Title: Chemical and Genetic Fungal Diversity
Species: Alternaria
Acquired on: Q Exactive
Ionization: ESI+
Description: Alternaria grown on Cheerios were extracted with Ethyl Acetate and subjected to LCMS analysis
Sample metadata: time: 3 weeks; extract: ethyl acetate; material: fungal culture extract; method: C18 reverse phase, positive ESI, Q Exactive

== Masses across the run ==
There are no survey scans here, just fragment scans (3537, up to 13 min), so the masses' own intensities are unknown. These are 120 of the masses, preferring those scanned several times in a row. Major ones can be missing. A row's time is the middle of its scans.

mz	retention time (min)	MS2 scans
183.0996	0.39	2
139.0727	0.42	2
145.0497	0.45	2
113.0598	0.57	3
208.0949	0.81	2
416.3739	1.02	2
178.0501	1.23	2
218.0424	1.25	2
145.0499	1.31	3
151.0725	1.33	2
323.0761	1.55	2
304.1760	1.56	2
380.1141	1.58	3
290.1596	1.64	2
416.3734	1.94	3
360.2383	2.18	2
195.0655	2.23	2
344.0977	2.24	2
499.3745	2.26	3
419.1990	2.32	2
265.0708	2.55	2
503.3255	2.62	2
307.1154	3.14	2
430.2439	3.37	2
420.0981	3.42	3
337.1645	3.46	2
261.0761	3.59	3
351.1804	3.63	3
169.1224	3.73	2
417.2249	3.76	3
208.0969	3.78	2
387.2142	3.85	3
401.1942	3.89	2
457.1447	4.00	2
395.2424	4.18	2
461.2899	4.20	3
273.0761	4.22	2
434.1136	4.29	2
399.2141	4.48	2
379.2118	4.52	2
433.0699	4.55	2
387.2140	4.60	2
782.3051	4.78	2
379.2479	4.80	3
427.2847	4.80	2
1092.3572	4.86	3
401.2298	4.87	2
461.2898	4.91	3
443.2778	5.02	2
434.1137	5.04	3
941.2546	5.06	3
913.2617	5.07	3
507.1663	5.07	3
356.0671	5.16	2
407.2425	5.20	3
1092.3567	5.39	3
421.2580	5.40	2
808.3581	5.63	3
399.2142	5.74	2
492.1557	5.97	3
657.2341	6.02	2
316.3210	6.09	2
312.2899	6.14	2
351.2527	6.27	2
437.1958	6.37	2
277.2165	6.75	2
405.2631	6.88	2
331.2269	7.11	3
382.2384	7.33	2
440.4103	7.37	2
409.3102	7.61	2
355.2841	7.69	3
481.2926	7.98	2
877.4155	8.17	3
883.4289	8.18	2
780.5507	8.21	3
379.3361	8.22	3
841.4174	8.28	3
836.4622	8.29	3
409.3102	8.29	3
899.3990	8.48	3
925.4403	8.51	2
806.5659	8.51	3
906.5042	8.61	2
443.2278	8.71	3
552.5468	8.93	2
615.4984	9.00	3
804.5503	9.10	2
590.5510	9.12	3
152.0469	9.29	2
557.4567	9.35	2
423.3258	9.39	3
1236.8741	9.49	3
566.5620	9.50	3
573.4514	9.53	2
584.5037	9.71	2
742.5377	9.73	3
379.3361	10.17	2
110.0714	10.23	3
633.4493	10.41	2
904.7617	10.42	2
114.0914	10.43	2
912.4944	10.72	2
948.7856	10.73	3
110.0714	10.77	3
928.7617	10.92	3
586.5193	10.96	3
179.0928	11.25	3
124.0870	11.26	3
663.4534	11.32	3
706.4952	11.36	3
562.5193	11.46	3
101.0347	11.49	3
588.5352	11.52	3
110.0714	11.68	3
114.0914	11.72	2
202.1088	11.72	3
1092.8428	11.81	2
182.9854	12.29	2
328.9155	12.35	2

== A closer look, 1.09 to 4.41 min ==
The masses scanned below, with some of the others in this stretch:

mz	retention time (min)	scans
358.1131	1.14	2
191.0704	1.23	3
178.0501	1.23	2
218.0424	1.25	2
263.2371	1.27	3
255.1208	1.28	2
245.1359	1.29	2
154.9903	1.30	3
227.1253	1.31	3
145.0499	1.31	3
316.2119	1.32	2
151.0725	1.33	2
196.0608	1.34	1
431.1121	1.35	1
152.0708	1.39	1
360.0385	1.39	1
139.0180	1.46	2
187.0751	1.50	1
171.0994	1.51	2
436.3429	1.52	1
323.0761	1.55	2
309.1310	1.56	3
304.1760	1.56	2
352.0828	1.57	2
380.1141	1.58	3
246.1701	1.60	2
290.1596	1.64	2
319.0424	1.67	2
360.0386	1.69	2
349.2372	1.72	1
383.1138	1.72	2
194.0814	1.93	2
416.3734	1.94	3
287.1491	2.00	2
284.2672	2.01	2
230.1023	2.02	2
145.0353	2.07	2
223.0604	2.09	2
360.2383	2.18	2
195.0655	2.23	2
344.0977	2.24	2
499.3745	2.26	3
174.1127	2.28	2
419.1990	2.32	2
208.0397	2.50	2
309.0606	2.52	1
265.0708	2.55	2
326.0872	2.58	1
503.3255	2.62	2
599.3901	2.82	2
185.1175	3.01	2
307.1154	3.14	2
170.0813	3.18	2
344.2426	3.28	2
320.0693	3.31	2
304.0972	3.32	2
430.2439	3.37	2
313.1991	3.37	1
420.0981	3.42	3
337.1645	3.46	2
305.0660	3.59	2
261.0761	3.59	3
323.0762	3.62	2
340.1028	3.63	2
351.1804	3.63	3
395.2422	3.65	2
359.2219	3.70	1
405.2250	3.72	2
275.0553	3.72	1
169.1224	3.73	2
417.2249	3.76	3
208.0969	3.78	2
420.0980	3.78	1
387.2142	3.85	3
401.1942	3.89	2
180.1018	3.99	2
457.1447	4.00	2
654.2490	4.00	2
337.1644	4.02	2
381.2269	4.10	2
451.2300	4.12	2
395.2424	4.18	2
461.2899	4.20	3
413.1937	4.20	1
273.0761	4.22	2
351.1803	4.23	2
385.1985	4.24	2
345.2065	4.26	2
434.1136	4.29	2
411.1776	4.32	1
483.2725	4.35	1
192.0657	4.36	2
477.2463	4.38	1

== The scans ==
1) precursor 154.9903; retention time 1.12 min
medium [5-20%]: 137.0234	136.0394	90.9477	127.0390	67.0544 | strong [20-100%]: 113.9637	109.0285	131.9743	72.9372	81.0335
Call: Probably not a sample metabolite as such: iron adduct ion, FeC4H7N2O+. Confidence 0.93.

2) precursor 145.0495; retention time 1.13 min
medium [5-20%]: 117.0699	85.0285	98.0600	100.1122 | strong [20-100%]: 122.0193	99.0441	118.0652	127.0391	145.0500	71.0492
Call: Composition C6H9O4+; not identified further.

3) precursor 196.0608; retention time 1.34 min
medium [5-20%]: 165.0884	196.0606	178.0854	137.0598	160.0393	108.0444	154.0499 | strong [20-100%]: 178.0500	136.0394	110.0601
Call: Level 3: related to the [M+H]+ ion of a known compound, CC(CO)Nc1c(O)cccc1C(=O)O, with -CH4 (-16.0313 Da). (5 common, 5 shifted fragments) Formula C9H9NO4, [M+H]+. The link is tentative.
Peaks: 196.0606: precursor; 178.0500: C9H8NO3+; 160.0393: C9H6NO2+; 154.0499: C7H8NO3+; 136.0394: C7H6NO2+; 110.0601: C6H8NO+; 108.0444: C6H6NO+

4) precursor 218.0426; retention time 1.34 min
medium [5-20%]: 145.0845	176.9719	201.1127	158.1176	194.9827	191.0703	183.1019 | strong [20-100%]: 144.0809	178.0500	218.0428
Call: Ion C9H9NNaO4+, likely [M+Na]+ of C9H9NO4; structure open. Some main peaks are unassigned, so the spectrum may be mixed.

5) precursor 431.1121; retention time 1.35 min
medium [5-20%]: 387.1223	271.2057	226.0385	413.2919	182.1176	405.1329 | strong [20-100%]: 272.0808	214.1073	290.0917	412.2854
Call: Ranked ion formulas (unconfirmed): C20H20ClN4O5+ 0.14. Precursor loses CO2 to 387.1223.

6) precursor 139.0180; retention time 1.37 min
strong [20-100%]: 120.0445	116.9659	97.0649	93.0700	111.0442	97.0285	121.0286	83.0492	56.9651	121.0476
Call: Unknown.

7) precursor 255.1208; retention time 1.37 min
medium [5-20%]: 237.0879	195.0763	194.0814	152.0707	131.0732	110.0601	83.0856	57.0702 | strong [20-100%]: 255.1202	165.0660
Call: Composition C11H20NaO5+; not identified further. Another ion of the same compound would help confirm this.

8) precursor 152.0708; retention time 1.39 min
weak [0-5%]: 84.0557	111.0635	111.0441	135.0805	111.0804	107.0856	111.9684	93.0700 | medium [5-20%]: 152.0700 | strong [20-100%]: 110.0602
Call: [M+H]+ of C8H9NO2; best candidate, uncertain: Acetaminophen, CC(=O)Nc1ccc(O)cc1. Confidence 0.51.
Ranked candidates for C8H9NO2 [M+H]+: Acetaminophen, CC(=O)Nc1ccc(O)cc1, p=51%; 3-Acetamidophenol, CC(=O)Nc1cccc(O)c1, p=13%; N-(6-oxocyclohexa-1,4-dien-1-yl)acetamide, CC(=O)NC1=CCC=CC1=O, p=3%; not listed, p=33%
Peaks: 152.0700: precursor; 111.0441: C6H7O2+; 110.0602: C6H8NO+

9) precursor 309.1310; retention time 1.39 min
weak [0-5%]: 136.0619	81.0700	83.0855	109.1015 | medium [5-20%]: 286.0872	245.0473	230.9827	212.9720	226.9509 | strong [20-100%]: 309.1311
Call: Best ion formula, uncertain: C14H22NaO6+. This scan alone may not settle the call.

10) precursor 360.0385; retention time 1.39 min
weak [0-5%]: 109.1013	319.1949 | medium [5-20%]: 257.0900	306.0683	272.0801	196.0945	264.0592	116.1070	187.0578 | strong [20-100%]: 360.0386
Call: Low-mass fragments fit 116.1070 C6H14NO+, 109.1013 C8H13+.

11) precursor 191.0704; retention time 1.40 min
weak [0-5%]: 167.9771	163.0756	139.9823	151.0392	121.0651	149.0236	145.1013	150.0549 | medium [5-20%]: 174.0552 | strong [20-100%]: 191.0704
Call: Best ion formula, uncertain: C11H11O3+. This scan alone may not settle the call.

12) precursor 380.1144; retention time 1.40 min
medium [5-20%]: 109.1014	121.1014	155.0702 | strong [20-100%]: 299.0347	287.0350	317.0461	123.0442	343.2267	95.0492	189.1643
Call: Ranked ion formulas (unconfirmed): C16H23NNaO6S+ 0.12. Low-mass fragments fit 155.0702 C8H11O3+, 123.0442 C7H7O2+, 121.1014 C9H13+, 109.1014 C8H13+, 95.0492 C6H7O+.

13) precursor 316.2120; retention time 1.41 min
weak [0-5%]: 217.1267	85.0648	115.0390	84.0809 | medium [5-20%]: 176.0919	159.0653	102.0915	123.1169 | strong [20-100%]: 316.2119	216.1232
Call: [M+H]+ of C16H29NO5; best candidate, uncertain: COC(=O)CCC(=O)OCCN1C(C)(C)CC(O)CC1(C)C. Confidence 0.65.
Ranked candidates for C16H29NO5 [M+H]+: COC(=O)CCC(=O)OCCN1C(C)(C)CC(O)CC1(C)C, p=65%; C=C(CC(=O)OC)OOCCN1C(C)(C)CC(O)CC1(C)C, p=6%; COC(=O)CCC(=O)OCCN1C(C)(C)CCC(O)C1(C)C, p=3%; not listed, p=26%
Peaks: 316.2119: precursor; 216.1232: C10H18NO4+; 176.0919: C7H14NO4+; 159.0653: C7H11O4+; 123.1169: C9H15+; 115.0390: C5H7O3+; 102.0915: C5H12NO+; 85.0648: C5H9O+

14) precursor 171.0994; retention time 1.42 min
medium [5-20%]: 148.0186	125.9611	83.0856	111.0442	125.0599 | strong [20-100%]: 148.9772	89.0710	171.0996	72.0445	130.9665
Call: Low-mass fragments fit 125.0599 C7H9O2+, 111.0442 C6H7O2+.

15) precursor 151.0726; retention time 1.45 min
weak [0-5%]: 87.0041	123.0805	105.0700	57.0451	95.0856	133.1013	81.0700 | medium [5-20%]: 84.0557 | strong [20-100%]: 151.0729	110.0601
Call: Low-mass fragments fit 110.0601 C6H8NO+, 84.0557 C3H6N3+.

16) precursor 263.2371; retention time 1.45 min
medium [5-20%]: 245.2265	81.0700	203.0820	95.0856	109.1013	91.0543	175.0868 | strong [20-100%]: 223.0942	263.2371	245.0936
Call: Composition C18H31O+; not identified further. Some main peaks are unassigned, so the spectrum may be mixed.

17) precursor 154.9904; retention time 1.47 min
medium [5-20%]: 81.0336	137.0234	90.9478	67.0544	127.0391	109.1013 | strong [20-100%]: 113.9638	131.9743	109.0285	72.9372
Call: Probably not a sample metabolite as such: iron adduct ion, FeC4H7N2O+. Confidence 0.93.

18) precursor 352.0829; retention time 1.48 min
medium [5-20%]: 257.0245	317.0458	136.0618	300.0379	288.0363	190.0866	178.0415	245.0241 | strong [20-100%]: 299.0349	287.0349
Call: [M+NH4]+ of C13H16Cl2N2O4; best candidate, uncertain: CC(=O)Nc1ccc(C(O)C(CO)NC(=O)C(Cl)Cl)cc1. Confidence 0.66. Likely class: Benzene and substituted derivatives.
Ranked candidates for C13H16Cl2N2O4 [M+NH4]+: CC(=O)Nc1ccc(C(O)C(CO)NC(=O)C(Cl)Cl)cc1, p=66%; CC(=O)Nc1cccc(C(O)C(CO)NC(=O)C(Cl)Cl)c1 (in silico), p=3%; not listed, p=31%
Peaks: 317.0458: C13H15Cl2N2O3+; 299.0349: C13H13Cl2N2O2+; 287.0349: C12H13Cl2N2O2+; 257.0245: C11H11Cl2N2O+; 245.0241: C10H11Cl2N2O+; 190.0866: C11H12NO2+; 178.0415: C10H9ClN+

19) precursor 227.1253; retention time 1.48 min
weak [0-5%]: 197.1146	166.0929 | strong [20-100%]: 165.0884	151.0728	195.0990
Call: Precursor loses CH4O to 195.0990.

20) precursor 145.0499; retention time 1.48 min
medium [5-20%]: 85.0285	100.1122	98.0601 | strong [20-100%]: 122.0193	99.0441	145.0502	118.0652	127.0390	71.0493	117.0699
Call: Composition C6H9O4+; not identified further.

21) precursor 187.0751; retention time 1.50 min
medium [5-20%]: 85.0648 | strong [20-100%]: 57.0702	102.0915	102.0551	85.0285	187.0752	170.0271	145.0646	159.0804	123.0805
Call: Best ion formula, uncertain: C12H11O2+. This scan alone may not settle the call.

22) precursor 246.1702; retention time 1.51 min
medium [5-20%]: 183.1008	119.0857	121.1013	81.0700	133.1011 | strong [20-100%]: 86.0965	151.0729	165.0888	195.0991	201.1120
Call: Composition C12H24NO4+; not identified further. This scan alone may not settle the call. Confidence 0.95.
Peaks: 201.1120: C10H17O4+; 183.1008: C10H15O3+; 133.1011: C10H13+; 121.1013: C9H13+; 119.0857: C9H11+; 81.0700: C6H9+

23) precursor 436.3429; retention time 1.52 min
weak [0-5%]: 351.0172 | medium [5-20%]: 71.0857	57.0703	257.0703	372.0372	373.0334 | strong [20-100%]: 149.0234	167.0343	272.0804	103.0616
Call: Tentatively Diisononyl phthalate, CC(C)CCCCCCOC(=O)c1ccccc1C(=O)OCCCCCCC(C)C or a related isomer (C26H42O4, [M+NH4]+). Confidence 0.56. Likely class: Benzene and substituted derivatives. This scan alone may not settle the call.
Ranked candidates for C26H42O4 [M+NH4]+: Diisononyl phthalate, CC(C)CCCCCCOC(=O)c1ccccc1C(=O)OCCCCCCC(C)C, p=41%; bis(3,5,5-trimethylhexyl) benzene-1,3-dicarboxylate, CC(CCOC(=O)c1cccc(C(=O)OCCC(C)CC(C)(C)C)c1)CC(C)(C)C, p=5%; bis(7-methyloctyl) benzene-1,4-dicarboxylate, CC(C)CCCCCCOC(=O)c1ccc(C(=O)OCCCCCCC(C)C)cc1, p=4%; bis(2-ethylheptyl) benzene-1,4-dicarboxylate, CCCCCC(CC)COC(=O)c1ccc(C(=O)OCC(CC)CCCCC)cc1, p=4%; Dinonyl phthalate, CCCCCCCCCOC(=O)c1ccccc1C(=O)OCCCCCCCCC, p=4%; not listed, p=42%
Peaks: 167.0343: C8H7O4+; 149.0234: C8H5O3+; 71.0857: C5H11+; 57.0703: C4H9+

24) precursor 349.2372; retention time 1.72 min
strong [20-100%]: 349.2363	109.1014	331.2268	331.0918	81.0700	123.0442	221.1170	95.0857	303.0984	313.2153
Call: Ion C21H33O4+, likely [M+H]+ of C21H32O4; structure open. Confidence 0.77.
Peaks: 349.2363: precursor; 331.2268: C21H31O3+; 221.1170: C13H17O3+; 123.0442: C7H7O2+; 109.1014: C8H13+; 95.0857: C7H11+; 81.0700: C6H9+

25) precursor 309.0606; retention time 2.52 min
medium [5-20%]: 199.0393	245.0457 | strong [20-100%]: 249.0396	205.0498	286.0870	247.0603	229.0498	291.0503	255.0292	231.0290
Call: Composition C14H13O8+; not identified further. Confidence 1.00.
Peaks: 291.0503: C14H11O7+; 249.0396: C12H9O6+; 247.0603: C13H11O5+; 231.0290: C12H7O5+; 229.0498: C13H9O4+; 205.0498: C11H9O4+; 199.0393: C12H7O3+

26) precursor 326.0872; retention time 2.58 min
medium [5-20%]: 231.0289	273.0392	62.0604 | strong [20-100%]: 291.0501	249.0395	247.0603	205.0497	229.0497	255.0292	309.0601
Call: Composition C14H16NO8+; not identified further. Confidence 1.00.
Peaks: 309.0601: C14H13O8+; 291.0501: C14H11O7+; 273.0392: C14H9O6+; 249.0395: C12H9O6+; 247.0603: C13H11O5+; 231.0289: C12H7O5+; 229.0497: C13H9O4+; 205.0497: C11H9O4+

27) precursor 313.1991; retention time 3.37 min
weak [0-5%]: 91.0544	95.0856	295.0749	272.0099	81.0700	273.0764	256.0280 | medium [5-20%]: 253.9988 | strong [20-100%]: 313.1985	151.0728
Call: Ion C15H30NaO5+, likely [M+Na]+ of C15H30O5; structure open. Another ion of the same compound would help confirm this. Confidence 0.91.
Peaks: 313.1985: precursor; 151.0728: C7H12NaO2+; 95.0856: C7H11+; 91.0544: C7H7+; 81.0700: C6H9+

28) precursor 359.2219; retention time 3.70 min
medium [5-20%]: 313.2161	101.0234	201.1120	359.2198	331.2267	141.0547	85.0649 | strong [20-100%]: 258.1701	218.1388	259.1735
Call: Best ion formula, uncertain: C22H31O4+.

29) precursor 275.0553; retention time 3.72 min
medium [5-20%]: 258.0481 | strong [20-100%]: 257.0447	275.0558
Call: Best ion formula, uncertain: C14H11O6+. Confidence 0.67.
Peaks: 275.0558: precursor; 257.0447: C14H9O5+

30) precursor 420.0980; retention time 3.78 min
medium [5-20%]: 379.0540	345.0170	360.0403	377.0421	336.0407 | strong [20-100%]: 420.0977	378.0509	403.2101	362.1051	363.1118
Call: Probably not a sample metabolite as such: iron adduct ion, FeC18H24N2O6+. Confidence 0.54.

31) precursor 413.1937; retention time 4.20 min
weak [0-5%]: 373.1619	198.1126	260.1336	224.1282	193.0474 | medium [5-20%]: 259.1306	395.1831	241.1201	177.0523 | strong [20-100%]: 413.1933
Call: Ion C22H30NaO6+, likely [M+Na]+ of C22H30O6; structure open. Confidence 0.98.
Peaks: 413.1933: precursor; 395.1831: C22H28NaO5+; 373.1619: C19H26NaO6+; 259.1306: C14H20NaO3+; 241.1201: C14H18NaO2+; 193.0474: C8H10NaO4+; 177.0523: C8H10NaO3+

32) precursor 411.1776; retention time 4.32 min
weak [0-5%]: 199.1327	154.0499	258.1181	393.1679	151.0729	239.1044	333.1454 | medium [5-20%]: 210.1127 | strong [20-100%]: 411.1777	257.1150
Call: Ion C22H28NaO6+, likely [M+Na]+ of C22H28O6; structure open. Confidence 0.94.
Peaks: 411.1777: precursor; 393.1679: C22H26NaO5+; 333.1454: C20H22NaO3+; 257.1150: C14H18NaO3+; 239.1044: C14H16NaO2+; 199.1327: C11H19O3+; 151.0729: C7H12NaO2+

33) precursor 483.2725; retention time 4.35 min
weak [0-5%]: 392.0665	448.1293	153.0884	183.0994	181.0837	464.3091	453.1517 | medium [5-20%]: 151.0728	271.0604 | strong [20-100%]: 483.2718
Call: Composition C27H40NaO6+; not identified further. Another ion of the same compound would help confirm this. Confidence 0.95.
Peaks: 483.2718: precursor; 183.0994: C8H16NaO3+; 181.0837: C8H14NaO3+; 153.0884: C7H14NaO2+; 151.0728: C7H12NaO2+

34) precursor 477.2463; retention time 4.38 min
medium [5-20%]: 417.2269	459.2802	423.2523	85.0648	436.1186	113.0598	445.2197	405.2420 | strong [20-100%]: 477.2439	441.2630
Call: Best ion formula, uncertain: C24H38NaO8+.

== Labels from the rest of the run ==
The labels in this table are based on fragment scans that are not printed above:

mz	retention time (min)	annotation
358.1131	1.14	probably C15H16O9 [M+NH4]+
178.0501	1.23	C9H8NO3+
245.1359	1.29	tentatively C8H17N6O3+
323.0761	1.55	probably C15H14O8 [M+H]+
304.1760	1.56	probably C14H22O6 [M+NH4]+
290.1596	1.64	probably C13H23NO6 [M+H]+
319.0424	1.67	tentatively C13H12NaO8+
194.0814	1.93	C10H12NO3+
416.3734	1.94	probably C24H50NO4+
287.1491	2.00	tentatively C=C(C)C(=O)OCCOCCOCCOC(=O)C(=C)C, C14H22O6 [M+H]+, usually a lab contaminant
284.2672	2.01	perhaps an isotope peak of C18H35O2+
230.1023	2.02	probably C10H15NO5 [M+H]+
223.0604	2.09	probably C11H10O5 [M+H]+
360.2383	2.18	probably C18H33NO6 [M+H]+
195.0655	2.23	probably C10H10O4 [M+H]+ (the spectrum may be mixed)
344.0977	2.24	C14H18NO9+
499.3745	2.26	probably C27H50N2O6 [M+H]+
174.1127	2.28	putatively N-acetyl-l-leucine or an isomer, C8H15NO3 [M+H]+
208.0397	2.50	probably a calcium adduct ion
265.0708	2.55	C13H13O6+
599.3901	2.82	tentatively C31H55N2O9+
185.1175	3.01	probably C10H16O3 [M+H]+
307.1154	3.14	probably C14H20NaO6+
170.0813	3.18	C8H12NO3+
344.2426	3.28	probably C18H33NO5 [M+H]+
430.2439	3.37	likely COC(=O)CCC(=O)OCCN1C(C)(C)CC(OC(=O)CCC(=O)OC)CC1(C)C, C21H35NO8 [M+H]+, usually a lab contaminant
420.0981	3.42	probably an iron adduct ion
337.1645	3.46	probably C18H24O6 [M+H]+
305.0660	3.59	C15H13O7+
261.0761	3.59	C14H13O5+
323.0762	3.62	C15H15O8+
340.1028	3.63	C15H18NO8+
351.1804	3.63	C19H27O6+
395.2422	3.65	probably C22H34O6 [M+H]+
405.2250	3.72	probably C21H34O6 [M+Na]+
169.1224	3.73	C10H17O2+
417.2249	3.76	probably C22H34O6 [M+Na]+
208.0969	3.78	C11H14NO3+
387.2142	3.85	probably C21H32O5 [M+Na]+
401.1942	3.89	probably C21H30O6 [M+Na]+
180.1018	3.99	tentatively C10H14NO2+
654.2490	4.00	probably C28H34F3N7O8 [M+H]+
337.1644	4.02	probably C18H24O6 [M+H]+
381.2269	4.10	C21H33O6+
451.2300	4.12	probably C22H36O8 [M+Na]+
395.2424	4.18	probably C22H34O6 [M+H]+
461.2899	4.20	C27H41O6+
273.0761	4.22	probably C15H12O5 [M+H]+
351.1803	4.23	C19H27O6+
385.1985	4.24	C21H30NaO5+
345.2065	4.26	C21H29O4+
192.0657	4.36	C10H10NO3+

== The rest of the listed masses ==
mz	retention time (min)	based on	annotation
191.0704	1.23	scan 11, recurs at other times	tentatively C11H11O3+ (perhaps background, or a peak's tail)
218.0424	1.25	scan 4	probably C9H9NO4 [M+Na]+ (the spectrum may be mixed)
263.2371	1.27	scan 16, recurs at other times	probably C18H31O+ (the spectrum may be mixed) (perhaps background, or a peak's tail)
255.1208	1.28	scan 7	probably C11H20NaO5+
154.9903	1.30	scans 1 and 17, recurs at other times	probably an iron adduct ion (perhaps background, or a peak's tail)
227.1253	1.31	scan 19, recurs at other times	unknown (perhaps background, or a peak's tail)
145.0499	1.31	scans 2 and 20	probably C6H9O4+
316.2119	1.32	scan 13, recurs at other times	tentatively COC(=O)CCC(=O)OCCN1C(C)(C)CC(O)CC1(C)C, C16H29NO5 [M+H]+, usually a lab contaminant (perhaps background, or a peak's tail)
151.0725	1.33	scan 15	unknown
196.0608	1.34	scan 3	probably C9H9NO4 [M+H]+
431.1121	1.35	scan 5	unknown
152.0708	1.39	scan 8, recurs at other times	tentatively Acetaminophen, C8H9NO2 [M+H]+ (perhaps background, or a peak's tail)
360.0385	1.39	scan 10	unknown
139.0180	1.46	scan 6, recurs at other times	unknown (perhaps background, or a peak's tail)
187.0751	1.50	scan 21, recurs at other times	tentatively C12H11O2+ (perhaps background, or a peak's tail)
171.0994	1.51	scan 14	unknown
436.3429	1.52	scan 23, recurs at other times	tentatively Diisononyl phthalate or an isomer, C26H42O4 [M+NH4]+, usually a lab contaminant (perhaps background, or a peak's tail)
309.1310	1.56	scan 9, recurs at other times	tentatively C14H22NaO6+ (perhaps background, or a peak's tail)
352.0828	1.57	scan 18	tentatively CC(=O)Nc1ccc(C(O)C(CO)NC(=O)C(Cl)Cl)cc1, C13H16Cl2N2O4 [M+NH4]+
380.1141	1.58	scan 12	unknown
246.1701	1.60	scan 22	probably C12H24NO4+
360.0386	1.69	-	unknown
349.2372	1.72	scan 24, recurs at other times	probably C21H32O4 [M+H]+ (perhaps background, or a peak's tail)
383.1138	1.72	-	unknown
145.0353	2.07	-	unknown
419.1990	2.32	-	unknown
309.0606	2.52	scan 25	C14H13O8+
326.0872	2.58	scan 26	C14H16NO8+
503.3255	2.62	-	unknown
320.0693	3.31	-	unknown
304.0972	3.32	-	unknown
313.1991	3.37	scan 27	probably C15H30O5 [M+Na]+
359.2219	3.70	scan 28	tentatively C22H31O4+
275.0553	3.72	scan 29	tentatively C14H11O6+
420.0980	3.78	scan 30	probably an iron adduct ion
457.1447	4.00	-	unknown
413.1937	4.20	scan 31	probably C22H30O6 [M+Na]+
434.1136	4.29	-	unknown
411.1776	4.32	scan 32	probably C22H28O6 [M+Na]+
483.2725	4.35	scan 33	probably C27H40NaO6+
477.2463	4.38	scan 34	tentatively C24H38NaO8+